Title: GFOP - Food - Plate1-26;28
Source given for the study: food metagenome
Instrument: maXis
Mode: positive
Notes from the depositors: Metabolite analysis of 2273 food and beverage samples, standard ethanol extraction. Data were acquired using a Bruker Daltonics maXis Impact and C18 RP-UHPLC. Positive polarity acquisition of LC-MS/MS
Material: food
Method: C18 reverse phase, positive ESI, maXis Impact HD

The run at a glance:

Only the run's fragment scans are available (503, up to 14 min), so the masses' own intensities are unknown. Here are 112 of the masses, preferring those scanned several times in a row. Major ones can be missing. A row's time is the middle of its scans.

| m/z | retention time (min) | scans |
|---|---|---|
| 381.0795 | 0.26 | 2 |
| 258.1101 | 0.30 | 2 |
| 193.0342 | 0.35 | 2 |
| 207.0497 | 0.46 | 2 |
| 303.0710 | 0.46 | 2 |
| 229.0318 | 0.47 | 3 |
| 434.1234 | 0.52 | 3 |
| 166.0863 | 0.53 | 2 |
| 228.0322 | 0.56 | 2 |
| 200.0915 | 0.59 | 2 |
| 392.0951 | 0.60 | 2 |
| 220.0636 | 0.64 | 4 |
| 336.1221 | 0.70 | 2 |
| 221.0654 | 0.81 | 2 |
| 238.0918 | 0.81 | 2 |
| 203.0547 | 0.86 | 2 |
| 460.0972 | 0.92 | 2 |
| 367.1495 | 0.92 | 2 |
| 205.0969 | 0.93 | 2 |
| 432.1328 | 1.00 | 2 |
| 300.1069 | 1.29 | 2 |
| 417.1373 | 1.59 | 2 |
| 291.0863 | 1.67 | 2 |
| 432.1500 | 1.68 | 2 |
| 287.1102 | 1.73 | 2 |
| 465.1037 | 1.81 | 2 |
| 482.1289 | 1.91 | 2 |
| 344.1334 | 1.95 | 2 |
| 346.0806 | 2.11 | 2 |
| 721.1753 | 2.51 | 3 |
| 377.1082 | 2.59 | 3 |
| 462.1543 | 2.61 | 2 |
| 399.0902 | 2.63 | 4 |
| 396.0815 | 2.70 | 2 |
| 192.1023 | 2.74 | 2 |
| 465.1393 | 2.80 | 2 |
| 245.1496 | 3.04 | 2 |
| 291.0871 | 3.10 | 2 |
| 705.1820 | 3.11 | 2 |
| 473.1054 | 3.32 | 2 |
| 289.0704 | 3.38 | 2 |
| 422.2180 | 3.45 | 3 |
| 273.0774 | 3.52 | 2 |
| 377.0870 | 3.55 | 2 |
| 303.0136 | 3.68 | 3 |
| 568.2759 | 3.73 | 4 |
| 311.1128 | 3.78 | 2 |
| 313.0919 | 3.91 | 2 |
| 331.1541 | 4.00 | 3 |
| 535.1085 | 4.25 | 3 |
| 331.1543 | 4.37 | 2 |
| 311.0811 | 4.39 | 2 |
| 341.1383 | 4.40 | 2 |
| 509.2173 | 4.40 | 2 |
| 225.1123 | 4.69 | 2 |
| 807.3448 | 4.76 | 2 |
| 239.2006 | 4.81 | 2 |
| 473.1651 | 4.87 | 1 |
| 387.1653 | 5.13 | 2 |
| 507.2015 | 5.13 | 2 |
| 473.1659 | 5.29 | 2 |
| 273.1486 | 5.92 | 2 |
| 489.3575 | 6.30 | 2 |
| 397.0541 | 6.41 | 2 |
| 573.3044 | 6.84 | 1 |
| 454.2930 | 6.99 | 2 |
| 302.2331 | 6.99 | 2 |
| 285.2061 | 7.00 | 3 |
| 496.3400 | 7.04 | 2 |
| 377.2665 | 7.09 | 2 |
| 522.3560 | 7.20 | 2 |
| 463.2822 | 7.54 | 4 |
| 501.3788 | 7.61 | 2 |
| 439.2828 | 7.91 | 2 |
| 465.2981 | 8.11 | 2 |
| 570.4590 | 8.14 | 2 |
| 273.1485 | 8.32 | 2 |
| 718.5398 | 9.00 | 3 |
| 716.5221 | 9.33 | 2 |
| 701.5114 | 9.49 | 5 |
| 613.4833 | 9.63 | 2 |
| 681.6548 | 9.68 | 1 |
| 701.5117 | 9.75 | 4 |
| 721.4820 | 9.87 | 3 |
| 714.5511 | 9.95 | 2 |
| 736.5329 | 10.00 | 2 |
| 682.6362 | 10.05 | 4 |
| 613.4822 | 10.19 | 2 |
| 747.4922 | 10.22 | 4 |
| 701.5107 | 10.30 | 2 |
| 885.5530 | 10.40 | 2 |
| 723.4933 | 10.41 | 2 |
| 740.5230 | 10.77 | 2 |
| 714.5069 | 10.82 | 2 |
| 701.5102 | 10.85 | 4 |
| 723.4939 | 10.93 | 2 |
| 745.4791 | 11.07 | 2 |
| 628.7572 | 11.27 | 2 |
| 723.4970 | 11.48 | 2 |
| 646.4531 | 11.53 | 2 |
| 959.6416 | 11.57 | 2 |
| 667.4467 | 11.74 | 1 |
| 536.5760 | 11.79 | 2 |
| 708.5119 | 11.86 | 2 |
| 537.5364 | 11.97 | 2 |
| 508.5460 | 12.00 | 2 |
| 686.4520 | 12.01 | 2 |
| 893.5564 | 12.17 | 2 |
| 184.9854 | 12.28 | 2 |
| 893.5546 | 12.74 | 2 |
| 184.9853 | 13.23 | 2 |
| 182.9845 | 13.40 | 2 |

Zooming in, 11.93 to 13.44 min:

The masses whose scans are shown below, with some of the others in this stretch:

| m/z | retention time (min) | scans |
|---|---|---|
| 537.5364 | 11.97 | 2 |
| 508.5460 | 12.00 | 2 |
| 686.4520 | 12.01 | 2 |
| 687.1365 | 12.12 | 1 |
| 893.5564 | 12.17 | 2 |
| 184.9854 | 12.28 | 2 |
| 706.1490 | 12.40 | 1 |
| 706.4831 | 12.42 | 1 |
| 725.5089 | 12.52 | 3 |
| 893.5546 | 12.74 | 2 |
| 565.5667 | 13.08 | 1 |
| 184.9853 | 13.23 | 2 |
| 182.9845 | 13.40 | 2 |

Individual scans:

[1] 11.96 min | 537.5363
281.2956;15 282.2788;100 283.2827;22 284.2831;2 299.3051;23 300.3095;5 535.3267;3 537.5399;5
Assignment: [M+H]+ of C34H68N2O2; a weak lead is N-[2-(hexadecanoylamino)ethyl]hexadecanamide, CCCCCCCCCCCCCCCC(=O)NCCNC(=O)CCCCCCCCCCCCCCC or something close to it.
Fragment ions: 537.5399: C34H69N2O2+ precursor; 299.3051: C18H39N2O+; 282.2788: C18H36NO+; 281.2956: C18H37N2+

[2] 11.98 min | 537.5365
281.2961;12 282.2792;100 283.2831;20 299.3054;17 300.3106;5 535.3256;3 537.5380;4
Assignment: [M+H]+ of C34H68N2O2; a weak lead is N-[2-(hexadecanoylamino)ethyl]hexadecanamide, CCCCCCCCCCCCCCCC(=O)NCCNC(=O)CCCCCCCCCCCCCCC or something close to it.
Fragment ions: 537.5380: C34H69N2O2+ precursor; 299.3054: C18H39N2O+; 282.2792: C18H36NO+; 281.2961: C18H37N2+

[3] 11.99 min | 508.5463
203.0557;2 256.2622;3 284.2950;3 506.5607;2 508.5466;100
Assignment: Tentative composition C34H70NO+.
Chance of each structure for C34H69NO [M+H]+: N-octadecylhexadecanamide, CCCCCCCCCCCCCCCCCCNC(=O)CCCCCCCCCCCCCCC: 33%; N-hexadecyloctadecanamide, CCCCCCCCCCCCCCCCCC(=O)NCCCCCCCCCCCCCCCC: 13%; not listed: 54%
Fragment ions: 508.5466: C34H70NO+ precursor; 284.2950: C18H38NO+; 256.2622: C16H34NO+

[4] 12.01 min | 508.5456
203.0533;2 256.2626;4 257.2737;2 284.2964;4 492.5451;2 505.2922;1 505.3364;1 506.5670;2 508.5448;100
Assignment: Composition C34H70NO+; not identified further. This scan alone may not settle the call.

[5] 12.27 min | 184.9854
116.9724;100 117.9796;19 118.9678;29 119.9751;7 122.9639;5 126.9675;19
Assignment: Likely inorganic or metal-containing ion.

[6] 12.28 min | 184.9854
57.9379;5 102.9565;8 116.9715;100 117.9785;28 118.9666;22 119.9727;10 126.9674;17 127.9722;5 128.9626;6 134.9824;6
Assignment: Likely inorganic or metal-containing ion.

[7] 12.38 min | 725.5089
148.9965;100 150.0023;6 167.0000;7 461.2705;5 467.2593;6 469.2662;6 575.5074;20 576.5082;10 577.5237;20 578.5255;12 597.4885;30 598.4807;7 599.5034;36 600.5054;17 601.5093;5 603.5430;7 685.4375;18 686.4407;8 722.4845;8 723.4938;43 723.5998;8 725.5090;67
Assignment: Likely formula C39H75O8P ([M+Na]+, ion C39H75NaO8P+).
Fragment ions: 725.5090: C39H75NaO8P+ precursor; 599.5034: C37H68NaO4+; 148.9965: C2H7NaO4P+

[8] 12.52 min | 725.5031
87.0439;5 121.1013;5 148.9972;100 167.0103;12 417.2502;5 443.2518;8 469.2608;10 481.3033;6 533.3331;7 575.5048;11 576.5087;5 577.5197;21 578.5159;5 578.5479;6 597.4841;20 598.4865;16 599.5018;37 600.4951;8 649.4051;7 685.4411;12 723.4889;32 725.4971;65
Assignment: Tentative composition C41H72O8P+. The selected precursor is its M+2 isotope peak.

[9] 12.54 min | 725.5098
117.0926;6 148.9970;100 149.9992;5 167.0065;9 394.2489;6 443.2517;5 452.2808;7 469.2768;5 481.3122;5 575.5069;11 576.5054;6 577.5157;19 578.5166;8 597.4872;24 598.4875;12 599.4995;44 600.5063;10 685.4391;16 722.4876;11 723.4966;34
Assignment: Likely formula C39H75O8P ([M+Na]+, ion C39H75NaO8P+).
Fragment ions: 599.4995: C37H68NaO4+; 577.5157: C35H70NaO4+; 443.2517: C21H41NaO6P+; 148.9970: C2H7NaO4P+

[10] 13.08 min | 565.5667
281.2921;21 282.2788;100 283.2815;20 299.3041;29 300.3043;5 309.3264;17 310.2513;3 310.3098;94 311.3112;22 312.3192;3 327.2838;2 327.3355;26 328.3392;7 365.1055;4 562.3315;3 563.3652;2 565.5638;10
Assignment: [M+H]+ of C36H72N2O2; a weak lead is N-[2-(hexadecanoylamino)ethyl]octadecanamide, CCCCCCCCCCCCCCCCCC(=O)NCCNC(=O)CCCCCCCCCCCCCCC or something close to it.
Fragment ions: 565.5638: C36H73N2O2+ precursor; 327.3355: C20H43N2O+; 310.3098: C20H40NO+; 309.3264: C20H41N2+; 299.3041: C18H39N2O+; 282.2788: C18H36NO+

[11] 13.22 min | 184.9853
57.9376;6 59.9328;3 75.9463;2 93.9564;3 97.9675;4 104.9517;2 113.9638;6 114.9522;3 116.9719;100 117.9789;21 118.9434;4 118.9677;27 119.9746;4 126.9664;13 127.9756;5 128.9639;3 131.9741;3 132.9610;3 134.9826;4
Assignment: Likely inorganic or metal-containing ion.

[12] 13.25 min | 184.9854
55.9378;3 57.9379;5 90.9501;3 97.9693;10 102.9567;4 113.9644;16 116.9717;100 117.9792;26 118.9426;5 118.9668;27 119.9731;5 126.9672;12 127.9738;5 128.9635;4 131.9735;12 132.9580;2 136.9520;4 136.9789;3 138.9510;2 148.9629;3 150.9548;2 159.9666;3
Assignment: Likely inorganic or metal-containing ion.

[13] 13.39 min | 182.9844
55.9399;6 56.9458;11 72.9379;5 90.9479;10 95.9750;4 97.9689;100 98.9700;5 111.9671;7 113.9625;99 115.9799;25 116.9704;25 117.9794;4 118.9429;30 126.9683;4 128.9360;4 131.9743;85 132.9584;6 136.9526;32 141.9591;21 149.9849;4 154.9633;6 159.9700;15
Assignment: Likely inorganic or metal-containing ion.

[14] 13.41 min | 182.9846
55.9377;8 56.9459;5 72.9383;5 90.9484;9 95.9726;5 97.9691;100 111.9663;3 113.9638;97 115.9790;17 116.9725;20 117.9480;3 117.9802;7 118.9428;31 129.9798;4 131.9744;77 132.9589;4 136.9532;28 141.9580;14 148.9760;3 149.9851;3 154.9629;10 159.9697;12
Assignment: Likely inorganic or metal-containing ion.

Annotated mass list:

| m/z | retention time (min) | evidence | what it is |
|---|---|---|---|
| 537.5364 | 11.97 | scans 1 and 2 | tentatively N-[2-(hexadecanoylamino)ethyl]hexadecanamide or an isomer, C34H68N2O2 [M+H]+, usually a lab contaminant |
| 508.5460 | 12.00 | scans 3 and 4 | tentatively C34H70NO+ |
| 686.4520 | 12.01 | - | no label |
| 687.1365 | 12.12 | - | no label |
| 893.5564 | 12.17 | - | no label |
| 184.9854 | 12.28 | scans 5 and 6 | probably an inorganic or metal-containing ion |
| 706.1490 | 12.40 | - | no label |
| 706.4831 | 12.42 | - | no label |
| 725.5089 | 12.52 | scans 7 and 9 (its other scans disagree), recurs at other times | probably C39H75O8P [M+Na]+ (perhaps background, or a peak's tail) |
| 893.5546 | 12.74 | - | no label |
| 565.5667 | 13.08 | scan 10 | tentatively N-[2-(hexadecanoylamino)ethyl]octadecanamide or an isomer, C36H72N2O2 [M+H]+, usually a lab contaminant |
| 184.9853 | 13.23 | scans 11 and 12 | probably an inorganic or metal-containing ion |
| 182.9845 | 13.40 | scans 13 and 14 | probably an inorganic or metal-containing ion |